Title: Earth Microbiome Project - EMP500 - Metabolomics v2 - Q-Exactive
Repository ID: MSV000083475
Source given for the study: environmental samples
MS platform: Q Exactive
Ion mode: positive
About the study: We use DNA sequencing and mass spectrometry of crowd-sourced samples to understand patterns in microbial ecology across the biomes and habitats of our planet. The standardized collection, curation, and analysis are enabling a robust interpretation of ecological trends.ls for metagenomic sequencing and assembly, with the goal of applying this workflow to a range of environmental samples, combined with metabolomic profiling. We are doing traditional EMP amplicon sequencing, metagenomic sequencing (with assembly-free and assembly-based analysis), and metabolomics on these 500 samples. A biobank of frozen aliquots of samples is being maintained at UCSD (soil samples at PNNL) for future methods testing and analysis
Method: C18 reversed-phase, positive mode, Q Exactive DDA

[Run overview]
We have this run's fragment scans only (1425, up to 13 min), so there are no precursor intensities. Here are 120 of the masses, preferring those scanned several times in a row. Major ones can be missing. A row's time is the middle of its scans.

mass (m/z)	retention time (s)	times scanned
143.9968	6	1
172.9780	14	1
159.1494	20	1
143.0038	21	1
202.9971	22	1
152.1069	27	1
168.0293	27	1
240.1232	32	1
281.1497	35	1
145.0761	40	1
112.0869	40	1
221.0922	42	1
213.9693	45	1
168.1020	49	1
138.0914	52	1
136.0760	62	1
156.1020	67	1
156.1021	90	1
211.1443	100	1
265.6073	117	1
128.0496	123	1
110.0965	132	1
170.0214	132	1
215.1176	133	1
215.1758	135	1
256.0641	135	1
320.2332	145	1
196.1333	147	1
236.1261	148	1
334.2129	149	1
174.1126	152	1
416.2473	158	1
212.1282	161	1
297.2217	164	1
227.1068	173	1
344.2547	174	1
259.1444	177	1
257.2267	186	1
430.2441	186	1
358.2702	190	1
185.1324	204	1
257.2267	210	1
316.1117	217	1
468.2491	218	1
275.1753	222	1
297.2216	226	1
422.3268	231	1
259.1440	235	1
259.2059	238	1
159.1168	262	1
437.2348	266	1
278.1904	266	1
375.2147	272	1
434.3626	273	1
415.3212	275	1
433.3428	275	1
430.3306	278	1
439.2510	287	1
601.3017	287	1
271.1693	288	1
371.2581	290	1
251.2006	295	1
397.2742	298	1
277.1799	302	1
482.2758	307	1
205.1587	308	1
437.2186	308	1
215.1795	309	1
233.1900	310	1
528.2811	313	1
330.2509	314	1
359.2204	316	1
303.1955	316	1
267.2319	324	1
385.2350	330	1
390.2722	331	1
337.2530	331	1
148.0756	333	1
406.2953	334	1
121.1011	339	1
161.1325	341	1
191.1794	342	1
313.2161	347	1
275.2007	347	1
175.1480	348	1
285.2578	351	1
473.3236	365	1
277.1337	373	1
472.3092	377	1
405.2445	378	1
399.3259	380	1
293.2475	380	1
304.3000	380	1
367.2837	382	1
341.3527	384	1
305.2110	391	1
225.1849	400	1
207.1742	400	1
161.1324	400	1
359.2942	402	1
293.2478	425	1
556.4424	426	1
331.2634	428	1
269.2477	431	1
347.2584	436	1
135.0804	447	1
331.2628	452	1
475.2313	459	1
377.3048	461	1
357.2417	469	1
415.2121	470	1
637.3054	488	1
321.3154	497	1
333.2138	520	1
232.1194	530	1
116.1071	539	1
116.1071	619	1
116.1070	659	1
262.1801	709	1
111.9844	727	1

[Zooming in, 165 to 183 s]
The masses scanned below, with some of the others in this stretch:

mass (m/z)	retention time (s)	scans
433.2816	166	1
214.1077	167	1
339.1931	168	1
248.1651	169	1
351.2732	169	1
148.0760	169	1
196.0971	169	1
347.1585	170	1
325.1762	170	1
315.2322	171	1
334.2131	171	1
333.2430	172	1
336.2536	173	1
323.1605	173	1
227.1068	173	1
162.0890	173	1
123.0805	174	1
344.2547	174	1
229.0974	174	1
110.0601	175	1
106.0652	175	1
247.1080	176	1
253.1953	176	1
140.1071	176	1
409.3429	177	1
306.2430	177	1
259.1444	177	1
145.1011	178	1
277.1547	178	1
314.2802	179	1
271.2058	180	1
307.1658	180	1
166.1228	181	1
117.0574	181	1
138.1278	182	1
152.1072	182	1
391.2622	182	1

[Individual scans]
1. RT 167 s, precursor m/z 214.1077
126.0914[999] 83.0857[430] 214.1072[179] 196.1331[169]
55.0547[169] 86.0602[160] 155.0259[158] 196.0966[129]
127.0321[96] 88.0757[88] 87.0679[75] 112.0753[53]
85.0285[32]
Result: The ion is C10H16NO4+.
Peaks:
- m/z 55.0547 C4H7+
- m/z 83.0857 C6H11+
- m/z 86.0602 C4H8NO+
- m/z 88.0757 C4H10NO+
- m/z 112.0753 C6H10NO+
- m/z 126.0914 C7H12NO+
- m/z 196.0966 C10H14NO3+
- m/z 214.1072 C10H16NO4+ precursor

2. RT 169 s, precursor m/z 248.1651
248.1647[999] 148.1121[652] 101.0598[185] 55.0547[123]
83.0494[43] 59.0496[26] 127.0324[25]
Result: The ion is C15H22NO2+.
Peaks:
- m/z 55.0547 C4H7+
- m/z 83.0494 C5H7O+
- m/z 101.0598 C5H9O2+
- m/z 148.1121 C10H14N+
- m/z 248.1647 C15H22NO2+ precursor

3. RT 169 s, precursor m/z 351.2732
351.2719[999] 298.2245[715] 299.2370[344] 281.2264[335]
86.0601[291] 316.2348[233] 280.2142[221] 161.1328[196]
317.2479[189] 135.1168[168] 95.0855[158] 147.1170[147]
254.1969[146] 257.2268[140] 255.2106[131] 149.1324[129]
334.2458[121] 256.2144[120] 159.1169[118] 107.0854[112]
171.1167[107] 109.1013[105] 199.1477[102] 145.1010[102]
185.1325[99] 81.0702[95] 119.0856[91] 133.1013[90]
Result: Mass differences fit NH3 to 334.2458. Low-mass fragments fit 161.1328 C12H17+, 149.1324 C11H17+, 119.0856 C9H11+, 109.1013 C8H13+, 107.0854 C8H11+, 95.0855 C7H11+, 86.0601 C4H8NO+, 81.0702 C6H9+. No formula scored well. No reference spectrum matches.

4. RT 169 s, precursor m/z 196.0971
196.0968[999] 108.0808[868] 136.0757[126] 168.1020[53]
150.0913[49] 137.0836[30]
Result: The ion is C10H14NO3+.
Peaks:
- m/z 108.0808 C7H10N+
- m/z 136.0757 C8H10NO+
- m/z 150.0913 C9H12NO+
- m/z 168.1020 C9H14NO2+
- m/z 196.0968 C10H14NO3+ precursor

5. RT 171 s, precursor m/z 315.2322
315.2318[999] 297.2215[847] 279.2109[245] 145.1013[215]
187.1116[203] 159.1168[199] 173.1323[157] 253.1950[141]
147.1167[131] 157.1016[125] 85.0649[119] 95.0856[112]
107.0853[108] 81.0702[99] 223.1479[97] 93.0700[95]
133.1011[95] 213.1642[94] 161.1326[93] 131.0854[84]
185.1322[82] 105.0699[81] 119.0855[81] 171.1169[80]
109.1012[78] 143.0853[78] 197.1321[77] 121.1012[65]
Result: The ion is C21H31O2+. Likely class: Steroids and steroid derivatives.
Peaks:
- m/z 81.0702 C6H9+
- m/z 85.0649 C5H9O+
- m/z 93.0700 C7H9+
- m/z 95.0856 C7H11+
- m/z 105.0699 C8H9+
- m/z 107.0853 C8H11+
- m/z 109.1012 C8H13+
- m/z 119.0855 C9H11+
- m/z 131.0854 C10H11+
- m/z 143.0853 C11H11+
- m/z 157.1016 C12H13+
- m/z 159.1168 C12H15+
- m/z 161.1326 C12H17+
- m/z 171.1169 C13H15+
- m/z 173.1323 C13H17+
- m/z 185.1322 C14H17+
- m/z 187.1116 C13H15O+
- m/z 197.1321 C15H17+
- m/z 213.1642 C16H21+
- m/z 253.1950 C19H25+
- m/z 279.2109 C21H27+
- m/z 297.2215 C21H29O+
- m/z 315.2318 C21H31O2+ precursor

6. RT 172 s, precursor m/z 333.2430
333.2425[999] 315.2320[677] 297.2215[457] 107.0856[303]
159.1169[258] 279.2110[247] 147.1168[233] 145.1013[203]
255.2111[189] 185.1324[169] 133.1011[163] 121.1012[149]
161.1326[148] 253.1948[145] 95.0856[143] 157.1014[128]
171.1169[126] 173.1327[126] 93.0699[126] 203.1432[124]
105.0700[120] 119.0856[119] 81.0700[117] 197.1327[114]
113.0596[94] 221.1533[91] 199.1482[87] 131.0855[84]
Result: Ion C21H33O3+, likely [M+H]+ of C21H32O3; structure open. Likely class: Steroids and steroid derivatives.
Peaks:
- m/z 81.0700 C6H9+
- m/z 93.0699 C7H9+
- m/z 95.0856 C7H11+
- m/z 105.0700 C8H9+
- m/z 107.0856 C8H11+
- m/z 113.0596 C6H9O2+
- m/z 119.0856 C9H11+
- m/z 131.0855 C10H11+
- m/z 157.1014 C12H13+
- m/z 159.1169 C12H15+
- m/z 161.1326 C12H17+
- m/z 171.1169 C13H15+
- m/z 173.1327 C13H17+
- m/z 185.1324 C14H17+
- m/z 199.1482 C15H19+
- m/z 203.1432 C14H19O+
- m/z 221.1533 C14H21O2+
- m/z 253.1948 C19H25+
- m/z 255.2111 C19H27+
- m/z 279.2110 C21H27+
- m/z 297.2215 C21H29O+
- m/z 315.2320 C21H31O2+
- m/z 333.2425 C21H33O3+ precursor

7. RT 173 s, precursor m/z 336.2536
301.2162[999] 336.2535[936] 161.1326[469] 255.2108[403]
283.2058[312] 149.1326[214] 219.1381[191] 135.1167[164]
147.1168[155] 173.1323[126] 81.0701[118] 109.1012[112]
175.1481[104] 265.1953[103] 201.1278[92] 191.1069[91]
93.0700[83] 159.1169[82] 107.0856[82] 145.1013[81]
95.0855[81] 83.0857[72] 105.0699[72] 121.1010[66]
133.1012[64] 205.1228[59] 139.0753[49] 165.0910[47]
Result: The ion is C20H34NO3+.
Peaks:
- m/z 81.0701 C6H9+
- m/z 83.0857 C6H11+
- m/z 93.0700 C7H9+
- m/z 95.0855 C7H11+
- m/z 105.0699 C8H9+
- m/z 107.0856 C8H11+
- m/z 109.1012 C8H13+
- m/z 139.0753 C8H11O2+
- m/z 149.1326 C11H17+
- m/z 159.1169 C12H15+
- m/z 161.1326 C12H17+
- m/z 165.0910 C10H13O2+
- m/z 173.1323 C13H17+
- m/z 175.1481 C13H19+
- m/z 191.1069 C12H15O2+
- m/z 205.1228 C13H17O2+
- m/z 219.1381 C14H19O2+
- m/z 255.2108 C19H27+
- m/z 265.1953 C20H25+
- m/z 283.2058 C20H27O+
- m/z 301.2162 C20H29O2+
- m/z 336.2535 C20H34NO3+ precursor

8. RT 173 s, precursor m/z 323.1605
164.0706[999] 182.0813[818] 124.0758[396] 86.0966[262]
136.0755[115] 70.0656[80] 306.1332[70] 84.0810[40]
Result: Ion formula probably C16H23N2O5+.
Peaks:
- m/z 70.0656 C4H8N+
- m/z 86.0966 C5H12N+
- m/z 124.0758 C7H10NO+
- m/z 136.0755 C8H10NO+
- m/z 164.0706 C9H10NO2+
- m/z 182.0813 C9H12NO3+
- m/z 306.1332 C16H20NO5+

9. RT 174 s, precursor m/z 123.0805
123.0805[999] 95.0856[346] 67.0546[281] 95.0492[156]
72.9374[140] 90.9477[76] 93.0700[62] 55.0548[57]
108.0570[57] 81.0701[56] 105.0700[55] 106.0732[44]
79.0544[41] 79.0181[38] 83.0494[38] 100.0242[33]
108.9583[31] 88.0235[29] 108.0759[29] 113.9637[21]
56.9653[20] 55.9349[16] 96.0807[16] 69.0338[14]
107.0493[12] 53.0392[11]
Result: The ion is C8H11O+.
Peaks:
- m/z 55.0548 C4H7+
- m/z 67.0546 C5H7+
- m/z 69.0338 C4H5O+
- m/z 79.0181 C5H3O+
- m/z 79.0544 C6H7+
- m/z 81.0701 C6H9+
- m/z 83.0494 C5H7O+
- m/z 93.0700 C7H9+
- m/z 95.0492 C6H7O+
- m/z 95.0856 C7H11+
- m/z 105.0700 C8H9+
- m/z 108.0570 C7H8O+•
- m/z 123.0805 C8H11O+ precursor

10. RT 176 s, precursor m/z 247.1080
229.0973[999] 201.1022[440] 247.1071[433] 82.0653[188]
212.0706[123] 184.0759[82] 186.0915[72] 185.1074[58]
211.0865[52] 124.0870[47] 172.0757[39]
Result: Ion C13H15N2O3+, likely [M+H]+ of C13H14N2O3; structure open.
Peaks:
- m/z 82.0653 C5H8N+
- m/z 184.0759 C12H10NO+
- m/z 185.1074 C12H13N2+
- m/z 186.0915 C12H12NO+
- m/z 201.1022 C12H13N2O+
- m/z 211.0865 C13H11N2O+
- m/z 212.0706 C13H10NO2+
- m/z 229.0973 C13H13N2O2+
- m/z 247.1071 C13H15N2O3+ precursor

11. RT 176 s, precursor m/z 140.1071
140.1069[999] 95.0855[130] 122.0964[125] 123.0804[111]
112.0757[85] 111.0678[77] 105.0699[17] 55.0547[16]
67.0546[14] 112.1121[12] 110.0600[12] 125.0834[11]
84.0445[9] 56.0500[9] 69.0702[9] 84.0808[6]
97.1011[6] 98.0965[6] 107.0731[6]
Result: The ion is C8H14NO+.
Peaks:
- m/z 55.0547 C4H7+
- m/z 56.0500 C3H6N+
- m/z 67.0546 C5H7+
- m/z 69.0702 C5H9+
- m/z 84.0445 C4H6NO+
- m/z 84.0808 C5H10N+
- m/z 95.0855 C7H11+
- m/z 97.1011 C7H13+
- m/z 98.0965 C6H12N+
- m/z 105.0699 C8H9+
- m/z 110.0600 C6H8NO+
- m/z 112.0757 C6H10NO+
- m/z 112.1121 C7H14N+
- m/z 122.0964 C8H12N+
- m/z 123.0804 C8H11O+
- m/z 140.1069 C8H14NO+ precursor

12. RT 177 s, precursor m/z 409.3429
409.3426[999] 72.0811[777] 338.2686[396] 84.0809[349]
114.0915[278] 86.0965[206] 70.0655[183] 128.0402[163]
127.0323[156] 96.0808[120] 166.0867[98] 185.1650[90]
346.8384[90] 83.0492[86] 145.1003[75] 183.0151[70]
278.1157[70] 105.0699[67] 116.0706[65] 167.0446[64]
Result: Ion C24H45N2O3+; neutral C24H44N2O3, RDBE 4; structure open.
Peaks:
- m/z 70.0655 C4H8N+
- m/z 72.0811 C4H10N+
- m/z 83.0492 C5H7O+
- m/z 84.0809 C5H10N+
- m/z 86.0965 C5H12N+
- m/z 96.0808 C6H10N+
- m/z 105.0699 C8H9+
- m/z 114.0915 C6H12NO+
- m/z 116.0706 C5H10NO2+
- m/z 166.0867 C9H12NO2+
- m/z 185.1650 C10H21N2O+
- m/z 338.2686 C20H36NO3+
- m/z 409.3426 C24H45N2O3+ precursor

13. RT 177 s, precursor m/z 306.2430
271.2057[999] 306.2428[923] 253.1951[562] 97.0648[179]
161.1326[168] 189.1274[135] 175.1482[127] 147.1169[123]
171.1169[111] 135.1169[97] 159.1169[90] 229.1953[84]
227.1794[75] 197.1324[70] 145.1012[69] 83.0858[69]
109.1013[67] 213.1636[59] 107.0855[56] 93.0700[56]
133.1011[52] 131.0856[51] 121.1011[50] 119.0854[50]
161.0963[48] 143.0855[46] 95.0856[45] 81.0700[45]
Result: The ion is C19H32NO2+.
Peaks:
- m/z 81.0700 C6H9+
- m/z 83.0858 C6H11+
- m/z 93.0700 C7H9+
- m/z 95.0856 C7H11+
- m/z 97.0648 C6H9O+
- m/z 107.0855 C8H11+
- m/z 109.1013 C8H13+
- m/z 119.0854 C9H11+
- m/z 131.0856 C10H11+
- m/z 143.0855 C11H11+
- m/z 159.1169 C12H15+
- m/z 161.0963 C11H13O+
- m/z 161.1326 C12H17+
- m/z 175.1482 C13H19+
- m/z 189.1274 C13H17O+
- m/z 213.1636 C16H21+
- m/z 227.1794 C17H23+
- m/z 229.1953 C17H25+
- m/z 253.1951 C19H25+
- m/z 271.2057 C19H27O+
- m/z 306.2428 C19H32NO2+ precursor

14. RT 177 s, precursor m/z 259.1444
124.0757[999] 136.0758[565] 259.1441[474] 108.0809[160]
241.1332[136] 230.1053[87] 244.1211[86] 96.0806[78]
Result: The ion is C15H19N2O2+. Another ion of the same compound would help confirm this.
Peaks:
- m/z 96.0806 C6H10N+
- m/z 108.0809 C7H10N+
- m/z 124.0757 C7H10NO+
- m/z 136.0758 C8H10NO+
- m/z 241.1332 C15H17N2O+
- m/z 259.1441 C15H19N2O2+ precursor

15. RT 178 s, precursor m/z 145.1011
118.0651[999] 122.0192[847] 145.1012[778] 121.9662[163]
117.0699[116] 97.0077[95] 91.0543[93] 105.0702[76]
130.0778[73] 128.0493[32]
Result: The ion is C11H13+. A better scan would help confirm this. Much of the strong signal is not assigned to this ion.

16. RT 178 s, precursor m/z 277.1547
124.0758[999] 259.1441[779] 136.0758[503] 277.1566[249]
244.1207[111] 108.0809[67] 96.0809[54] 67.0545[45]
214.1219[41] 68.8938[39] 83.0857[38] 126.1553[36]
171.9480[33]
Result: Ion C15H21N2O3+, likely [M+H]+ of C15H20N2O3; structure open.
Peaks:
- m/z 67.0545 C5H7+
- m/z 96.0809 C6H10N+
- m/z 108.0809 C7H10N+
- m/z 124.0758 C7H10NO+
- m/z 136.0758 C8H10NO+
- m/z 214.1219 C14H16NO+
- m/z 244.1207 C14H16N2O2+•
- m/z 259.1441 C15H19N2O2+
- m/z 277.1566 C15H21N2O3+ precursor

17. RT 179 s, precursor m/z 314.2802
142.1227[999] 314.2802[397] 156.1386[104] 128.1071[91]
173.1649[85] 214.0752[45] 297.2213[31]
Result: Candidate ion formulas, none certain: C17H36N3O2+, score 0.70. Top candidate: [M+H]+ of C17H35N3O2. If C17H36N3O2+: assigned product ions: 173.1649 C9H21N2O+, 156.1386 C9H18NO+, 142.1227 C8H16NO+, 128.1071 C7H14NO+. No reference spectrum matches.

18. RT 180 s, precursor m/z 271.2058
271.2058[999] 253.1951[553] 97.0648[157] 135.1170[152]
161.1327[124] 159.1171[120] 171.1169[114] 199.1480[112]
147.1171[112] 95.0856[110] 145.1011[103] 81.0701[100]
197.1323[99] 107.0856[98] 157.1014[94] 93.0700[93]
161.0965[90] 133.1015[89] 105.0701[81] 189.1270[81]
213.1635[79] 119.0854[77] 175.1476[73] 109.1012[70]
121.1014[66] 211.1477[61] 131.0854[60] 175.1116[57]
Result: The ion is C19H27O+. Likely class: Steroids and steroid derivatives.
Peaks:
- m/z 81.0701 C6H9+
- m/z 93.0700 C7H9+
- m/z 95.0856 C7H11+
- m/z 97.0648 C6H9O+
- m/z 105.0701 C8H9+
- m/z 107.0856 C8H11+
- m/z 109.1012 C8H13+
- m/z 119.0854 C9H11+
- m/z 131.0854 C10H11+
- m/z 157.1014 C12H13+
- m/z 159.1171 C12H15+
- m/z 161.0965 C11H13O+
- m/z 161.1327 C12H17+
- m/z 171.1169 C13H15+
- m/z 175.1116 C12H15O+
- m/z 175.1476 C13H19+
- m/z 189.1270 C13H17O+
- m/z 197.1323 C15H17+
- m/z 199.1480 C15H19+
- m/z 211.1477 C16H19+
- m/z 213.1635 C16H21+
- m/z 253.1951 C19H25+
- m/z 271.2058 C19H27O+ precursor

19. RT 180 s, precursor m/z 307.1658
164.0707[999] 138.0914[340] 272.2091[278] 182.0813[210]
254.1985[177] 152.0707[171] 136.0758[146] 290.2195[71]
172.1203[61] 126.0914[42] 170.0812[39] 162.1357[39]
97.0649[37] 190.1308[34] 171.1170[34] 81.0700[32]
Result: The ion is C16H23N2O4+.
Peaks:
- m/z 126.0914 C7H12NO+
- m/z 136.0758 C8H10NO+
- m/z 138.0914 C8H12NO+
- m/z 152.0707 C8H10NO2+
- m/z 164.0707 C9H10NO2+
- m/z 182.0813 C9H12NO3+

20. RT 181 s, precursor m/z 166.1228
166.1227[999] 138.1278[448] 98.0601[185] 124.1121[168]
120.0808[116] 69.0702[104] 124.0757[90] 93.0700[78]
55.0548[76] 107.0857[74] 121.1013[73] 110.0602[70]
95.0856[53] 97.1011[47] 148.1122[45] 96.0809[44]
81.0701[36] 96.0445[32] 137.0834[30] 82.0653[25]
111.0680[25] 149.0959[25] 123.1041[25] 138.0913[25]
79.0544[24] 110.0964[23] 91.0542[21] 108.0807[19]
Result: The ion is C10H16NO+.
Peaks:
- m/z 55.0548 C4H7+
- m/z 69.0702 C5H9+
- m/z 79.0544 C6H7+
- m/z 81.0701 C6H9+
- m/z 82.0653 C5H8N+
- m/z 91.0542 C7H7+
- m/z 93.0700 C7H9+
- m/z 95.0856 C7H11+
- m/z 96.0445 C5H6NO+
- m/z 96.0809 C6H10N+
- m/z 97.1011 C7H13+
- m/z 98.0601 C5H8NO+
- m/z 107.0857 C8H11+
- m/z 108.0807 C7H10N+
- m/z 110.0602 C6H8NO+
- m/z 110.0964 C7H12N+
- m/z 120.0808 C8H10N+
- m/z 124.0757 C7H10NO+
- m/z 124.1121 C8H14N+
- m/z 138.0913 C8H12NO+
- m/z 138.1278 C9H16N+
- m/z 148.1122 C10H14N+
- m/z 149.0959 C10H13O+
- m/z 166.1227 C10H16NO+ precursor

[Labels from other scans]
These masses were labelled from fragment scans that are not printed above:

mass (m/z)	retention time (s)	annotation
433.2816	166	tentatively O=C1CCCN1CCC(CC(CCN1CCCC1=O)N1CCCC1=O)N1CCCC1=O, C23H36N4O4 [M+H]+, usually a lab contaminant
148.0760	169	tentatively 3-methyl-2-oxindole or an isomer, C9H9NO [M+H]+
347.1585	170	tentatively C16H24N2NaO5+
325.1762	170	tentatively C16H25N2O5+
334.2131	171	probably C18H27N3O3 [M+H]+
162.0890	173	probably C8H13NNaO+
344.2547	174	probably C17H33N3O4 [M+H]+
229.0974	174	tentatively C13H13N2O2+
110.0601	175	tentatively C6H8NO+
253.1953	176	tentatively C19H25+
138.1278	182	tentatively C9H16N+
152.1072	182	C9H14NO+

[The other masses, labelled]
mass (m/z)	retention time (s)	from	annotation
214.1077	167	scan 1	C10H16NO4+
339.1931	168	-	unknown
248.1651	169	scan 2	C15H22NO2+
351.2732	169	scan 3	unknown
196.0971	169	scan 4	C10H14NO3+
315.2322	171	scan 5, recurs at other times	C21H31O2+ (perhaps background, or a peak's tail)
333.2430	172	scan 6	probably C21H32O3 [M+H]+
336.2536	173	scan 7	C20H34NO3+
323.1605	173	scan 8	tentatively C16H23N2O5+
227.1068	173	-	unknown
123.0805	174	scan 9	C8H11O+
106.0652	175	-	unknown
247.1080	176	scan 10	probably C13H14N2O3 [M+H]+
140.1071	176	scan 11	C8H14NO+
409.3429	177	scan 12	C24H45N2O3+
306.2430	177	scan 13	C19H32NO2+
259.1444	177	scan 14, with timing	probably [M+H-H2O]+ of the molecule that gives 277.1547 (C15H20N2O3)
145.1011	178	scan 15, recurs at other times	probably C11H13+ (the spectrum may be mixed) (perhaps background, or a peak's tail)
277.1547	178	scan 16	probably C15H20N2O3 [M+H]+
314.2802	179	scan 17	unknown
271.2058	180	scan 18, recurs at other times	C19H27O+ (perhaps background, or a peak's tail)
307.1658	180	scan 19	C16H23N2O4+
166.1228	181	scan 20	C10H16NO+
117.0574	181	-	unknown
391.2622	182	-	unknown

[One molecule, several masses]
- At 178 s, 2 masses probably come from one molecule, C15H20N2O3: 277.1547 [M+H]+ and 259.1444 [M+H-H2O]+.